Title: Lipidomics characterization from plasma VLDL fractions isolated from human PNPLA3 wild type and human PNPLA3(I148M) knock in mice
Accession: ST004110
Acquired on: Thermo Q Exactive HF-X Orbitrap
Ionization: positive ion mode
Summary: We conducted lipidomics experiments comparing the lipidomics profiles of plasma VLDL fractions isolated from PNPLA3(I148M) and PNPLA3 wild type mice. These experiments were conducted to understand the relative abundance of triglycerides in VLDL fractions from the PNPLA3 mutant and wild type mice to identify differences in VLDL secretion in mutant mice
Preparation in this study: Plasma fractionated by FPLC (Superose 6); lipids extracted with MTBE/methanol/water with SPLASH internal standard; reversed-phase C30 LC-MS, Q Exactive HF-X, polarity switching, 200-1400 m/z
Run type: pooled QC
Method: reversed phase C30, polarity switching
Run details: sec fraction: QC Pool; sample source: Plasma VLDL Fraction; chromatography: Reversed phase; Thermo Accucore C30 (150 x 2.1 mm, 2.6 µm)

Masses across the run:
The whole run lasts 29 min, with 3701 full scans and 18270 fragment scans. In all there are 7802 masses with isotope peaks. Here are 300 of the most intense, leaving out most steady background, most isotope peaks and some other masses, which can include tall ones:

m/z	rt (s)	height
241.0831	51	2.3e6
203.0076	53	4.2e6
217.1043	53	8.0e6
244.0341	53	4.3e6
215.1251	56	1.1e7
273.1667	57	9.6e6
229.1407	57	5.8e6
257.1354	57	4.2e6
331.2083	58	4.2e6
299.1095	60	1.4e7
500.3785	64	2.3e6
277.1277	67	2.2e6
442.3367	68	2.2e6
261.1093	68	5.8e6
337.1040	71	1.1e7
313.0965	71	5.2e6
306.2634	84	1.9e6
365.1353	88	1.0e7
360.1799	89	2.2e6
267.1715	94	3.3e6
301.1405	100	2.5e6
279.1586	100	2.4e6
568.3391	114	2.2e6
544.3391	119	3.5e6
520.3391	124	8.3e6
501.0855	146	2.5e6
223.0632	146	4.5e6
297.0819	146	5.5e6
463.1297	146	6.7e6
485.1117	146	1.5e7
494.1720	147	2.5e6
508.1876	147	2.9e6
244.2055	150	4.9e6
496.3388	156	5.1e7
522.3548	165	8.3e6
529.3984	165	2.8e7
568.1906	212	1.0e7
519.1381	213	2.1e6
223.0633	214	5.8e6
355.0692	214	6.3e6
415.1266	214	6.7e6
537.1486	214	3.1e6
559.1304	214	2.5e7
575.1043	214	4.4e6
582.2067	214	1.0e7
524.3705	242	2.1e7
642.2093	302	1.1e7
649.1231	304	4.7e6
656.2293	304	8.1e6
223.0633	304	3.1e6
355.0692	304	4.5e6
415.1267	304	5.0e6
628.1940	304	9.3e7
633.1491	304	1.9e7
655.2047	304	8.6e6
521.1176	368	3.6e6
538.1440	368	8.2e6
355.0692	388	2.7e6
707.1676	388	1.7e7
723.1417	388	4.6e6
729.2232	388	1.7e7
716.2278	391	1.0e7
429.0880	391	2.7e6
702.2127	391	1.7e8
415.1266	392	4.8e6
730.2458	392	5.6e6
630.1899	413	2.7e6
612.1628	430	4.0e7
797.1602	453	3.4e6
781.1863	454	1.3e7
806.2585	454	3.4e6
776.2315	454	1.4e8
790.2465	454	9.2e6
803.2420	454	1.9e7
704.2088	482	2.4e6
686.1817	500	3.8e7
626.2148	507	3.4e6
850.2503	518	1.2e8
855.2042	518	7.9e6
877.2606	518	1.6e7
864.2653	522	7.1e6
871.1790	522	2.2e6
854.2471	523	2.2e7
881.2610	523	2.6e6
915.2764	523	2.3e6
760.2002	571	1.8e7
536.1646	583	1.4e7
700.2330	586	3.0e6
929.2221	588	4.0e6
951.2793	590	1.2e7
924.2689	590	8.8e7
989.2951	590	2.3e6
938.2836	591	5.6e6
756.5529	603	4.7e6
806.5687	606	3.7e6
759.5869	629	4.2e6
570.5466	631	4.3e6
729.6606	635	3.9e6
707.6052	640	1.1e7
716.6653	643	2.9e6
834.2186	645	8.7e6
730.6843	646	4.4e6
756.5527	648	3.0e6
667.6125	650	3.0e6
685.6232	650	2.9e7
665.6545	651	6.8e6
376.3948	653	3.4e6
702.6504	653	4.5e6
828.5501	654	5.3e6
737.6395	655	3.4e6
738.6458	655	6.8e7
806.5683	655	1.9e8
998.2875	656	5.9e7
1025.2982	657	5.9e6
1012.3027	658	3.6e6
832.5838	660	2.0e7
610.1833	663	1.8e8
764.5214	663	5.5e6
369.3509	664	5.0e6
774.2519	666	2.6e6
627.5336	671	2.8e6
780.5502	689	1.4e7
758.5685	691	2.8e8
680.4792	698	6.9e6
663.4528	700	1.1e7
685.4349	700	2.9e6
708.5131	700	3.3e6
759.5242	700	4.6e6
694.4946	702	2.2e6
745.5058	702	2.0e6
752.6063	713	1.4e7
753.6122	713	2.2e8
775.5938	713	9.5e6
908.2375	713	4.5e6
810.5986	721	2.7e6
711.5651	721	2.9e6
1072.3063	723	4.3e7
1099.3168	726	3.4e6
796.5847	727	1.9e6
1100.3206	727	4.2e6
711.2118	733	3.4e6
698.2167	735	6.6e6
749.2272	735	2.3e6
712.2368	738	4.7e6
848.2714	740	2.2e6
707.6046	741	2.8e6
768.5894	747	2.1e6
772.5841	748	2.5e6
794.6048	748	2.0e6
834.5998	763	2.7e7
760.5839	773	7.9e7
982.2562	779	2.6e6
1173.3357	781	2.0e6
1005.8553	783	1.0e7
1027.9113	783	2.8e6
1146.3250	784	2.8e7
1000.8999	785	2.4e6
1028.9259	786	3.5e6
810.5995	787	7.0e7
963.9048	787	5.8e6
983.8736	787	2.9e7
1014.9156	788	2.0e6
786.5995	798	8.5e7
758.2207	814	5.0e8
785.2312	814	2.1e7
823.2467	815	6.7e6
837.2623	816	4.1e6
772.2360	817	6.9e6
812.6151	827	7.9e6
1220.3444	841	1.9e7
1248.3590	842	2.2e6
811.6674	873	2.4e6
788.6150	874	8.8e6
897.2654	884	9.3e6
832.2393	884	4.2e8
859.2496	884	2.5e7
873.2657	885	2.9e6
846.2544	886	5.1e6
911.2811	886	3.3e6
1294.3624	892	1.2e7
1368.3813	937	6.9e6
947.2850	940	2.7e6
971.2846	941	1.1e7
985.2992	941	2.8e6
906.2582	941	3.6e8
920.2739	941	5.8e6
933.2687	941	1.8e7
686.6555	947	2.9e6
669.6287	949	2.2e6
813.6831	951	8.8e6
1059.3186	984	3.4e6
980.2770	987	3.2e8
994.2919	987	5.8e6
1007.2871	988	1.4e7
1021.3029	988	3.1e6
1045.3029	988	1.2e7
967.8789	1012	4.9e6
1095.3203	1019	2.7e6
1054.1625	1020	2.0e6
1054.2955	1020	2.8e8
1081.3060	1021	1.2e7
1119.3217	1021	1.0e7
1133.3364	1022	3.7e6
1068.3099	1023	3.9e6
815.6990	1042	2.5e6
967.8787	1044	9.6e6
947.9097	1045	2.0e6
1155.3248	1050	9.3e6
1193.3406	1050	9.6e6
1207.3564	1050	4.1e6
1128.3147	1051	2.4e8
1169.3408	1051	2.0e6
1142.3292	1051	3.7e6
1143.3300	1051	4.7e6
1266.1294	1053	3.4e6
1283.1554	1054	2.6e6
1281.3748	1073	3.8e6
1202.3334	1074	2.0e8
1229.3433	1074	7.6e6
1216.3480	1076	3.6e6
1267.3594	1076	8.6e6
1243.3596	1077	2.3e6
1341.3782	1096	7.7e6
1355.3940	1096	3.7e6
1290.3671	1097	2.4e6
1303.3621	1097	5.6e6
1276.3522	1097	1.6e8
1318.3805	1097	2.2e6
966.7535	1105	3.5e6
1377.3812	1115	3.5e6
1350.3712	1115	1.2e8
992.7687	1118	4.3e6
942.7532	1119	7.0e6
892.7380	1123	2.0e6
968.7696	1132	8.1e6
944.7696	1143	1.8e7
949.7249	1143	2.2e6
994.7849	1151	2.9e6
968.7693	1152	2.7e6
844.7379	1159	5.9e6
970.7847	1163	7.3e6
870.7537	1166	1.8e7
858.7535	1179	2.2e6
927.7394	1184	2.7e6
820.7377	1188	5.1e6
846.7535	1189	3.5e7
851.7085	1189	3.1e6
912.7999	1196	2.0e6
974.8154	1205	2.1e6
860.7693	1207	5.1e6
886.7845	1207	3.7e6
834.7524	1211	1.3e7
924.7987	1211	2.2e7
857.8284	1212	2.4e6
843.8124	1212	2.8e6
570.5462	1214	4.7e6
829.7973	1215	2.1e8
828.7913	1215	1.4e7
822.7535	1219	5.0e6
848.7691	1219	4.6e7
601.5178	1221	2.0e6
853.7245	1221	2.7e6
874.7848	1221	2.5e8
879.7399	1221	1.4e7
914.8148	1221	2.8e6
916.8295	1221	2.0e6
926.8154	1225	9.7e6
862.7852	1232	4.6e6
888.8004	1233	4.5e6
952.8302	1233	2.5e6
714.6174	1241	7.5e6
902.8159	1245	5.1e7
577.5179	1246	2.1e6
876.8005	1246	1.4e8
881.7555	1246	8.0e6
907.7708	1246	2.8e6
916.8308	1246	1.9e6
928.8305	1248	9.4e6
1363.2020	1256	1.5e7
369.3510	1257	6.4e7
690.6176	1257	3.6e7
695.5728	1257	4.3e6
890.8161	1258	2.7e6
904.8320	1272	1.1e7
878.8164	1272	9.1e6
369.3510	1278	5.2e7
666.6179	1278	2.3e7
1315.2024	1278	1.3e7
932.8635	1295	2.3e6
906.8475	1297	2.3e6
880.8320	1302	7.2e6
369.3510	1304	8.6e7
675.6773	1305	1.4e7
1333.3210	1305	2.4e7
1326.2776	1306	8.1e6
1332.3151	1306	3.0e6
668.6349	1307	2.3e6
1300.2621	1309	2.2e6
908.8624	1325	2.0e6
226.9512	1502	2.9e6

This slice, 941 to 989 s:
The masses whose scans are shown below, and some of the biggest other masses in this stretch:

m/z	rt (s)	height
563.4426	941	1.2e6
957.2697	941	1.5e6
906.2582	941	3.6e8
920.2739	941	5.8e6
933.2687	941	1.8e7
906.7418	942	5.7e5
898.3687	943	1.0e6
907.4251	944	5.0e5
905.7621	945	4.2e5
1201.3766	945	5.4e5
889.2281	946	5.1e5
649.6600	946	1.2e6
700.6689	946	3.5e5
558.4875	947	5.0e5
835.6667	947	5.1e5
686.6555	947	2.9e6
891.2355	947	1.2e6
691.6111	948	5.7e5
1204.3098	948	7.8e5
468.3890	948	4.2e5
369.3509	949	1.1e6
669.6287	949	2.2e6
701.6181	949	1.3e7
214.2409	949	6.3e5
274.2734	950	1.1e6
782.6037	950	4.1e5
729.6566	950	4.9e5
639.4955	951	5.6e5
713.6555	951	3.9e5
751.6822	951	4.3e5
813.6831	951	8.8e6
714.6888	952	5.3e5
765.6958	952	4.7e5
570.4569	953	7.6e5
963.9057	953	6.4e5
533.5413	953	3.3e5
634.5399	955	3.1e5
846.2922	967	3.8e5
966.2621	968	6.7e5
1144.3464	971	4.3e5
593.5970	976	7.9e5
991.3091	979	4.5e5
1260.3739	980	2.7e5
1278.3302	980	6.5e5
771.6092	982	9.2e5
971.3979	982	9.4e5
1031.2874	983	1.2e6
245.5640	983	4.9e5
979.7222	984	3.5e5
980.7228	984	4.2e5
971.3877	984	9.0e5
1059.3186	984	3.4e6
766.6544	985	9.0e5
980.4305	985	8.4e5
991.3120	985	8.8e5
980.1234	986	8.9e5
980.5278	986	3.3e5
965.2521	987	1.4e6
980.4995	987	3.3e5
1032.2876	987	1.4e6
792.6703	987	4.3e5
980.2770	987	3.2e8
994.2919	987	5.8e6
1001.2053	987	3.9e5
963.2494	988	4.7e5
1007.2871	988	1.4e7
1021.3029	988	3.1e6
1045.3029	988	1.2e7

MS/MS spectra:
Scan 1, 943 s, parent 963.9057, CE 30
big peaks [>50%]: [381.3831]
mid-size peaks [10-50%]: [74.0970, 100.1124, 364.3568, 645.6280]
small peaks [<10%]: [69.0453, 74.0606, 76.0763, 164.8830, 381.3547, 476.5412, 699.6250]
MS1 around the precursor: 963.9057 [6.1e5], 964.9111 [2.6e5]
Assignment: Low-mass fragments fit 100.1124 C6H14N+, 74.0970 C4H12N+, 74.0606 C3H8NO+. No confident formula. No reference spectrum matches.

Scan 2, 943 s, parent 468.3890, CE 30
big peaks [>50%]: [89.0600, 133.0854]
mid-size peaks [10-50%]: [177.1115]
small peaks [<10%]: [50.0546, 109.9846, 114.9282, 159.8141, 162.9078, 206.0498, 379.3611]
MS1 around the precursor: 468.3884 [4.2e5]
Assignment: C24H54NO7+; most likely C24H50O7 as [M+NH4]+. No structure assigned. (p = 0.84). Likely class: Organooxygen compounds.
Structure candidates for C24H50O7 [M+NH4]+, most likely first:
- Hexaethylene glycol monododecyl ether, CCCCCCCCCCCCOCCOCCOCCOCCOCCOCCO (0.09)
- CCCCCCCCCCC(C)OCCOCCOCCOCCOCCOCCO (in silico) (0.05)
- CCCCCCCC(CCCC)OCCOCCOCCOCCOCCOCCO (0.04)
- other (0.82)

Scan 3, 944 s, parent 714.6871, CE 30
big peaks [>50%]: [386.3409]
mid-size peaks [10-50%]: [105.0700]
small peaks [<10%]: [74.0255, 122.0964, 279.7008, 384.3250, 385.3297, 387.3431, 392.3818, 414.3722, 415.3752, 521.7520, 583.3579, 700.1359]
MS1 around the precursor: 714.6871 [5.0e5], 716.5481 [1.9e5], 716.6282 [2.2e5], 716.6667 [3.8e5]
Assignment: Low-mass fragments fit 122.0964 C8H12N+, 105.0700 C8H9+. No confident formula. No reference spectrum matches.

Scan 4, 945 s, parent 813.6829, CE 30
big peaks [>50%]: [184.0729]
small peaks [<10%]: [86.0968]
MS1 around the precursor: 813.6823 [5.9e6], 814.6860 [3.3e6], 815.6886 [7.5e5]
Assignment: [M+H]+ of SM 42:2;O2, C47H93N2O6P. (p = 0.98).
Annotated peaks:
- 86.0968 C5H12N+
- 184.0729 C5H15NO4P+

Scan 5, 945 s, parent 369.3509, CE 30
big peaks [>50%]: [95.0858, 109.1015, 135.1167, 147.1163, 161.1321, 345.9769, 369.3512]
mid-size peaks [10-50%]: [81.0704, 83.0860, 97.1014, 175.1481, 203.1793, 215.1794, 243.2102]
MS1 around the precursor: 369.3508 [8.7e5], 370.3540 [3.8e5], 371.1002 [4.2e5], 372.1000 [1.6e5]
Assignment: [M+H-2H2O]+ of C27H48O2; a weak lead is 5-beta-cholestan-3-beta,6-beta-diol, CC(C)CCCC(C)C1CCC2C3CC(O)C4CC(O)CCC4(C)C3CCC12C or something close to it. (p = 0.65). Likely class: Steroids and steroid derivatives.
Annotated peaks:
- 81.0704 C6H9+
- 83.0860 C6H11+
- 95.0858 C7H11+
- 97.1014 C7H13+
- 109.1015 C8H13+
- 135.1167 C10H15+
- 147.1163 C11H15+
- 161.1321 C12H17+
- 175.1481 C13H19+
- 203.1793 C15H23+
- 215.1794 C16H23+
- 243.2102 C18H27+
- 369.3512 C27H45+ precursor

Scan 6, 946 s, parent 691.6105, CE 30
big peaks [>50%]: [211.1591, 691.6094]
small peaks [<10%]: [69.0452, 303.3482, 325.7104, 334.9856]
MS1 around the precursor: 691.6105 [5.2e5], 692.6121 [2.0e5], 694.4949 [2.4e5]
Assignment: Best ion formula, uncertain: C44H80N2NaO2+. This ion alone may not settle the call.

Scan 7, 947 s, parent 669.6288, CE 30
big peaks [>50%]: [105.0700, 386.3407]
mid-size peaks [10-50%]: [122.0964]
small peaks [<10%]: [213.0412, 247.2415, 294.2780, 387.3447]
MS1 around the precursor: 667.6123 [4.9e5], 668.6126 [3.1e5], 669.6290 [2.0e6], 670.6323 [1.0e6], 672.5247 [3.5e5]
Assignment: Appears at about the same time as scan 6, and the two masses fit one molecule, C44H80N2O2, as [M+Na]+ there and [M+H]+ here. So this ion is probably C44H81N2O2+.

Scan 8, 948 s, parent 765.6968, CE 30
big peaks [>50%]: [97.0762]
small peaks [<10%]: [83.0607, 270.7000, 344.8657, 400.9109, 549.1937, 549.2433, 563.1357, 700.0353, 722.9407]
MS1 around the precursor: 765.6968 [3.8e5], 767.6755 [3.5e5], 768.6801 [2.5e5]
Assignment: Low-mass fragments fit 97.0762 C5H9N2+, 83.0607 C4H7N2+. No confident formula. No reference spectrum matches.

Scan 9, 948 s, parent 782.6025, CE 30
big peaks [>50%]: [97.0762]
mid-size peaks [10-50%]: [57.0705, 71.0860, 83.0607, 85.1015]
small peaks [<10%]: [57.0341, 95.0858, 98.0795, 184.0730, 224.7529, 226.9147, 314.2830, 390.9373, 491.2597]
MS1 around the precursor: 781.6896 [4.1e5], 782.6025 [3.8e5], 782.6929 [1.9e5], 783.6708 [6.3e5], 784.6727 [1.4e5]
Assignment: Low-mass fragments fit 97.0762 C5H9N2+, 85.1015 C6H13+, 83.0607 C4H7N2+, 71.0860 C5H11+. No confident formula. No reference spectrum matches.

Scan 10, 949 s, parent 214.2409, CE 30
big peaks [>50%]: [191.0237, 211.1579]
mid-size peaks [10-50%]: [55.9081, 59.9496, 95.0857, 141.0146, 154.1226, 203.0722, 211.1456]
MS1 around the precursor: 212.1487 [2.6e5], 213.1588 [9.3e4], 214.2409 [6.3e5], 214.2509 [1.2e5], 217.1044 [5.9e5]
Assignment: No confident formula. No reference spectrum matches.

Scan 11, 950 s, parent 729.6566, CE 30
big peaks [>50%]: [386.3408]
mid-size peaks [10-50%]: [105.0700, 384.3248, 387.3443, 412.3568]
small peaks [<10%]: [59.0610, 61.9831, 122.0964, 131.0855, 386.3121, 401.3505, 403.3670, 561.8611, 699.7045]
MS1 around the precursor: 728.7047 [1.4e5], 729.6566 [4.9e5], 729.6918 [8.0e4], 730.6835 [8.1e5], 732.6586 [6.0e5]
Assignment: Low-mass fragments fit 131.0855 C10H11+, 122.0964 C8H12N+, 105.0700 C8H9+. No confident formula. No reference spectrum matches.

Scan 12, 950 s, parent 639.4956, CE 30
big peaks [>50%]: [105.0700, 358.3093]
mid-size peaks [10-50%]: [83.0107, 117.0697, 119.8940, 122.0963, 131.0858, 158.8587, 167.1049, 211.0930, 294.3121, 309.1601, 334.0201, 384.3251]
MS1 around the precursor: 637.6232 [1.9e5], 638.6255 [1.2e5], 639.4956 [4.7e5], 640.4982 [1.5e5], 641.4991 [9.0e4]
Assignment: Low-mass fragments fit 131.0858 C10H11+, 122.0963 C8H12N+, 117.0697 C9H9+, 105.0700 C8H9+. No confident formula. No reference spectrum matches.

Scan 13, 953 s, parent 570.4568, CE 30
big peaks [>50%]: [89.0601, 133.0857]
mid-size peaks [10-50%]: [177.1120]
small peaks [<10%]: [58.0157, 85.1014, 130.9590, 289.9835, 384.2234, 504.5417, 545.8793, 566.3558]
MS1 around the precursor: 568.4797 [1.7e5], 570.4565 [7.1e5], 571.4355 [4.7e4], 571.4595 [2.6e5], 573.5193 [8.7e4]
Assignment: C29H64NO9+; most likely C29H60O9 as [M+NH4]+. No structure assigned. (p = 0.93). Likely class: Organooxygen compounds.
Annotated peaks:
- 85.1014 C6H13+
- 89.0601 C4H9O2+
- 133.0857 C6H13O3+
- 177.1120 C8H17O4+
Structure candidates for C29H60O9 [M+NH4]+, most likely first:
- CCCCCCCCCCCC(C)OCCOCCOCCOCCOCCOCCOCCOCCO (0.26)
- CCCCCCCCCCCCCOCCOCCOCCOCCOCCOCCOCCOCCO (0.14)
- CCCCCCCCCCC(CC)OCCOCCOCCOCCOCCOCCOCCOCCO (in silico) (0.04)
- CCCCCCC(CCCCCC)OCCOCCOCCOCCOCCOCCOCCOCCO (in silico) (0.03)
- other (0.53)

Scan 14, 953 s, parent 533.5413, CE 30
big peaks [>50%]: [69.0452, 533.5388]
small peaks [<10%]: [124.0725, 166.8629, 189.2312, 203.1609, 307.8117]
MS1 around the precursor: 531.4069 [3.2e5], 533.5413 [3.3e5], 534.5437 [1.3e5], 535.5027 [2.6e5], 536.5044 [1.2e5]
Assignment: Low-mass fragments fit 69.0452 C3H5N2+. Formula candidates: C35H69N2O+, score 0.10. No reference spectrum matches.

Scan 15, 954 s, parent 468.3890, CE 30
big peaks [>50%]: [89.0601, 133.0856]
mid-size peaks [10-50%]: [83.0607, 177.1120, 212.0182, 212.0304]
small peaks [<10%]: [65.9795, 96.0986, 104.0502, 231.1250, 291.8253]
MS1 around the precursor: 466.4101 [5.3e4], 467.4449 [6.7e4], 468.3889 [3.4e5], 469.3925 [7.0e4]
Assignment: Best ion formula, uncertain: C24H54NO7+. (p = 0.69).
Structure candidates for C24H50O7 [M+NH4]+, most likely first:
- Hexaethylene glycol monododecyl ether, CCCCCCCCCCCCOCCOCCOCCOCCOCCOCCO (0.30)
- other (0.70)

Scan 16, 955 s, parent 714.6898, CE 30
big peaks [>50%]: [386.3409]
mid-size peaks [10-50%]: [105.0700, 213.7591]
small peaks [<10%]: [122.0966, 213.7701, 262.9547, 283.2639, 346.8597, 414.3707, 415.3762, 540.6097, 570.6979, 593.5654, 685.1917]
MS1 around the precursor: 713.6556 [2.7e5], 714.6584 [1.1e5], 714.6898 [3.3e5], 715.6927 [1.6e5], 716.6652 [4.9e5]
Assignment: Low-mass fragments fit 122.0966 C8H12N+, 105.0700 C8H9+. No confident formula. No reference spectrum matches.

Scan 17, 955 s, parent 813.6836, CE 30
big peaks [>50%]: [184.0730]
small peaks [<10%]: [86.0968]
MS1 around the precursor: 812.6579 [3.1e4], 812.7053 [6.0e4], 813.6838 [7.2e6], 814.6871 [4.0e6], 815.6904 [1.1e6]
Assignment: Lipid: SM 42:2;O2 (C47H93N2O6P, [M+H]+). Sum composition; the individual chains are not resolved.
Annotated peaks:
- 86.0968 C5H12N+
- 184.0730 C5H15NO4P+

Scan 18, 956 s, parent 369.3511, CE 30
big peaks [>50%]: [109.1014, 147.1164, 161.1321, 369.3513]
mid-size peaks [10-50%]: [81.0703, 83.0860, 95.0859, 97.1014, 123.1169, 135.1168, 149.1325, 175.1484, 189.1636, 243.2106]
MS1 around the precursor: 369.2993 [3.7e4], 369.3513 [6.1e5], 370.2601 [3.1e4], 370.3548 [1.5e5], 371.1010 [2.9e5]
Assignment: [M+H-2H2O]+ of C27H48O2; a weak lead is 5-beta-cholestan-3-beta,6-beta-diol, CC(C)CCCC(C)C1CCC2C3CC(O)C4CC(O)CCC4(C)C3CCC12C or something close to it. (p = 0.66). Likely class: Steroids and steroid derivatives.
Annotated peaks:
- 81.0703 C6H9+
- 83.0860 C6H11+
- 95.0859 C7H11+
- 97.1014 C7H13+
- 109.1014 C8H13+
- 123.1169 C9H15+
- 135.1168 C10H15+
- 147.1164 C11H15+
- 149.1325 C11H17+
- 161.1321 C12H17+
- 175.1484 C13H19+
- 189.1636 C14H21+
- 243.2106 C18H27+
- 369.3513 C27H45+ precursor

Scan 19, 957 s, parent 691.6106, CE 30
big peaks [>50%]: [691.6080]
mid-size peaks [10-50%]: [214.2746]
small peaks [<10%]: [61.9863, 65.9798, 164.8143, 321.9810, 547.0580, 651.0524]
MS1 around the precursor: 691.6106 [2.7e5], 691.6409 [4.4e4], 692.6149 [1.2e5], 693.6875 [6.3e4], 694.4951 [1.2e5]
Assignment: Best ion formula, uncertain: C44H80N2NaO2+. This ion alone may not settle the call.

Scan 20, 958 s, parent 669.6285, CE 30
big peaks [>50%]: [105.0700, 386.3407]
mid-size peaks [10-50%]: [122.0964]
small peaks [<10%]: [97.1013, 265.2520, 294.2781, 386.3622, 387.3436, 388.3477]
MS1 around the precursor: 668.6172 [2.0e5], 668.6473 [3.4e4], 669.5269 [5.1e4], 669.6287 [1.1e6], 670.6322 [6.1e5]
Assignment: Comes out with scan 6, and together they fit one molecule, C44H80N2O2, as [M+Na]+ there and [M+H]+ here. The ion is then C44H81N2O2+.

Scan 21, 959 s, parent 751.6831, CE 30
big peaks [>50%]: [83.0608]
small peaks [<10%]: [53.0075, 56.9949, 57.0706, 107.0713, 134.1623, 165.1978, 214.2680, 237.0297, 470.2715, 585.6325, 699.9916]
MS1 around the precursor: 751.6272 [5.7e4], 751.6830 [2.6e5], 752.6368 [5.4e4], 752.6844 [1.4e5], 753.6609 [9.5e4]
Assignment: Low-mass fragments fit 83.0608 C4H7N2+. Formula candidates: C46H92N2O3P+, score 0.19. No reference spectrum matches.

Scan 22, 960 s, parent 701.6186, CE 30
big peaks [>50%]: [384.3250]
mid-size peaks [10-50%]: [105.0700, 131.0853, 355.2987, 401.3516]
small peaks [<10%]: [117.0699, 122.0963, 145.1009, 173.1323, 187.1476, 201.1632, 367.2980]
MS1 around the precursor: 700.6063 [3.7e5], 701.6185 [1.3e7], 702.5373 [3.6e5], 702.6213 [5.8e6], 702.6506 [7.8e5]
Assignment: Best ion formula, uncertain: C44H81N2O4+. (p = 0.67). Likely class: Fatty Acyls.
Annotated peaks:
- 105.0700 C8H9+
- 117.0699 C9H9+
- 122.0963 C8H12N+
- 131.0853 C10H11+
- 145.1009 C11H13+
Structure candidates for C44H80N2O4 [M+H]+, most likely first:
- CCCCCCC(O)CCCCCCCCCCC(=O)NCc1cccc(CNC(=O)CCCCCCCCCCC(O)CCCCCC)c1 (0.51)
- other (0.49)

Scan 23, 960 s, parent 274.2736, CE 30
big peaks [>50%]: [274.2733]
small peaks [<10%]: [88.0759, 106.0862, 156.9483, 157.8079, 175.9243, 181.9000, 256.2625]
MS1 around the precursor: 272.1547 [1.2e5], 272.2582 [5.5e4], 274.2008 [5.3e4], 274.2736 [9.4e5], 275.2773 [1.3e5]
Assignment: [M+H]+ of C16H35NO2; a weak lead is Lauryldiethanolamine, CCCCCCCCCCCCN(CCO)CCO or something close to it.

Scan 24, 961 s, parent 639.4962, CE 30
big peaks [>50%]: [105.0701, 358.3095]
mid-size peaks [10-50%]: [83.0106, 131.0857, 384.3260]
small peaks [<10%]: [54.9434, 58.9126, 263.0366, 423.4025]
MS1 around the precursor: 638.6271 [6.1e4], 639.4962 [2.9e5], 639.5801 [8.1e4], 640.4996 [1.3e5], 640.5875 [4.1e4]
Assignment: Low-mass fragments fit 131.0857 C10H11+, 105.0701 C8H9+. No confident formula. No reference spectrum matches.

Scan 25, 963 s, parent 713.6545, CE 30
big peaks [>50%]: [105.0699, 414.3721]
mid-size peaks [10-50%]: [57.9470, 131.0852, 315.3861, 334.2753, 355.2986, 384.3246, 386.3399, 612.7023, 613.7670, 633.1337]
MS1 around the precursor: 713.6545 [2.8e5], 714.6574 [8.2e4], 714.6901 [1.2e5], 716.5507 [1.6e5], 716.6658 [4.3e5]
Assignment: Low-mass fragments fit 131.0852 C10H11+, 105.0699 C8H9+. No confident formula. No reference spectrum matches.

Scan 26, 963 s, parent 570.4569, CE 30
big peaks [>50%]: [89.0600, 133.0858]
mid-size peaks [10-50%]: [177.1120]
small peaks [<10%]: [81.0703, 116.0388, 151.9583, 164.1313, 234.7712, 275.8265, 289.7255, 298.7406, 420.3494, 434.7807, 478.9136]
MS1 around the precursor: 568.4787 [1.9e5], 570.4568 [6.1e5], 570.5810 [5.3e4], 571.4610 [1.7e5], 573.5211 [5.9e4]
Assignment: C29H64NO9+; most likely C29H60O9 as [M+NH4]+. No structure assigned. (p = 0.92). Likely class: Organooxygen compounds.
Annotated peaks:
- 81.0703 C6H9+
- 89.0600 C4H9O2+
- 133.0858 C6H13O3+
- 177.1120 C8H17O4+
Structure candidates for C29H60O9 [M+NH4]+, most likely first:
- CCCCCCCCCCCC(C)OCCOCCOCCOCCOCCOCCOCCOCCO (0.26)
- CCCCCCCCCCCCCOCCOCCOCCOCCOCCOCCOCCOCCO (0.14)
- CCCCCCCCCCC(CC)OCCOCCOCCOCCOCCOCCOCCOCCO (in silico) (0.04)
- CCCCCCC(CCCCCC)OCCOCCOCCOCCOCCOCCOCCOCCO (in silico) (0.03)
- other (0.53)

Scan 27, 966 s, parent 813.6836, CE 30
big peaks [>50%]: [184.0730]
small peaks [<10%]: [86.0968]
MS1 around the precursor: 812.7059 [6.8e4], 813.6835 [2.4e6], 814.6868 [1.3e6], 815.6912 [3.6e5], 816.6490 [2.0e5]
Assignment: Level 3: SM 42:2;O2 | C47H93N2O6P | [M+H]+.
Annotated peaks:
- 86.0968 C5H12N+
- 184.0730 C5H15NO4P+

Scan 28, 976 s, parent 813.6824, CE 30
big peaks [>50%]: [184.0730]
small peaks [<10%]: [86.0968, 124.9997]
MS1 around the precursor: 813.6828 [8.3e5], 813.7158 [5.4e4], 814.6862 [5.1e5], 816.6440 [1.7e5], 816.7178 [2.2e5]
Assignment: Level 3: SM 42:2;O2 | C47H93N2O6P | [M+H]+.
Annotated peaks:
- 86.0968 C5H12N+
- 184.0730 C5H15NO4P+

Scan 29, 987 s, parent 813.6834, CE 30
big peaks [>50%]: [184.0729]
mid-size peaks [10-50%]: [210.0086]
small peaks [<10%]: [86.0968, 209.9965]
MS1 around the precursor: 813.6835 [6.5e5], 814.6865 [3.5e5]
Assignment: Lipid: SM 42:2;O2 (C47H93N2O6P, [M+H]+). Sum composition; the individual chains are not resolved.
Annotated peaks:
- 86.0968 C5H12N+
- 184.0729 C5H15NO4P+
- 210.0086 C9H7O4P+•

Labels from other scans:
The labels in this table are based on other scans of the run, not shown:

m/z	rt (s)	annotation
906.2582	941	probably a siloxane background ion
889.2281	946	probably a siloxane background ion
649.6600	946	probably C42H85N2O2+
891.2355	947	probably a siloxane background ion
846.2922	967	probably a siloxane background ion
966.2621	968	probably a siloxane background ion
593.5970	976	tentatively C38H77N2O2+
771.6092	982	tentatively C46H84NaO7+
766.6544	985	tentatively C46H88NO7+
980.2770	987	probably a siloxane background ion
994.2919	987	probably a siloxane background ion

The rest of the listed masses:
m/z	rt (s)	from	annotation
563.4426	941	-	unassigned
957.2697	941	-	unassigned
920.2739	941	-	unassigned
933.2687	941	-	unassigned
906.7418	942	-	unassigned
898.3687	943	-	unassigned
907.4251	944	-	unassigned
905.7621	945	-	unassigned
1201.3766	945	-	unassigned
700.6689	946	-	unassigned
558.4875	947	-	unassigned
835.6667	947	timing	probably [M+Na]+ of the molecule that gives 813.6831 (SM 42:2;O2)
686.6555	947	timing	probably [M+NH4]+ of the molecule that gives 669.6287 (tentatively C44H80N2O2)
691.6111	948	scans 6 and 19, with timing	probably [M+Na]+ of the molecule that gives 669.6287 (tentatively C44H80N2O2)
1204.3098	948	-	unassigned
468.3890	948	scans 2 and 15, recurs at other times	probably C24H50O7 [M+NH4]+ (perhaps background, or a peak's tail)
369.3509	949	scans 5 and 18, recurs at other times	tentatively 5-beta-cholestan-3-beta,6-beta-diol or an isomer, C27H48O2 [M+H-2H2O]+ (perhaps background, or a peak's tail)
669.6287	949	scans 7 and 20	tentatively C44H81N2O2+, which with 691.6111 and 686.6555 fits [M+H]+ of C44H80N2O2
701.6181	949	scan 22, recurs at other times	tentatively C44H81N2O4+ (perhaps background, or a peak's tail)
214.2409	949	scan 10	unassigned
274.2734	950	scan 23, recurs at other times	tentatively Lauryldiethanolamine or an isomer, C16H35NO2 [M+H]+, usually a lab contaminant (perhaps background, or a peak's tail)
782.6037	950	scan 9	unassigned
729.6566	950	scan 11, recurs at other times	unassigned (perhaps background, or a peak's tail)
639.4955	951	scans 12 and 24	unassigned
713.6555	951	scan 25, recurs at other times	unassigned (perhaps background, or a peak's tail)
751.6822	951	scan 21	unassigned
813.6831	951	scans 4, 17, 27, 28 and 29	SM 42:2;O2, C47H93N2O6P [M+H]+
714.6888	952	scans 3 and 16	unassigned
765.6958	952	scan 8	unassigned
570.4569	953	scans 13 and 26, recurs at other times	probably C29H60O9 [M+NH4]+ (perhaps background, or a peak's tail)
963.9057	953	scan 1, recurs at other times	unassigned (perhaps background, or a peak's tail)
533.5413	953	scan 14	unassigned
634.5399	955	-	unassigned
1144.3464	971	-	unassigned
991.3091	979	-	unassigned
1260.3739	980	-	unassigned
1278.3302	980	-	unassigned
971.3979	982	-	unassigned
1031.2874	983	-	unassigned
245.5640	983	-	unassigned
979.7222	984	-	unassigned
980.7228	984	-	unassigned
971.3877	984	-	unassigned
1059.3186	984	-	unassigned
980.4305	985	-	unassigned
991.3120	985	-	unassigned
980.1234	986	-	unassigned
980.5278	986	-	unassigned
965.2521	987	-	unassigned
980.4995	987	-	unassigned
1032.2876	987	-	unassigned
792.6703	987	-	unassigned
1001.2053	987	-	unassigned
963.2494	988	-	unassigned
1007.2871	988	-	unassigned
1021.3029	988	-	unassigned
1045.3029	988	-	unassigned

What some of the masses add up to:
- At 949 s, 3 masses probably come from one molecule, C44H80N2O2: 669.6287 [M+H]+, 691.6111 [M+Na]+ and 686.6555 [M+NH4]+.
- At 951 s, 2 masses probably come from one molecule, SM 42:2;O2 (C47H93N2O6P): 813.6831 [M+H]+ and 835.6667 [M+Na]+.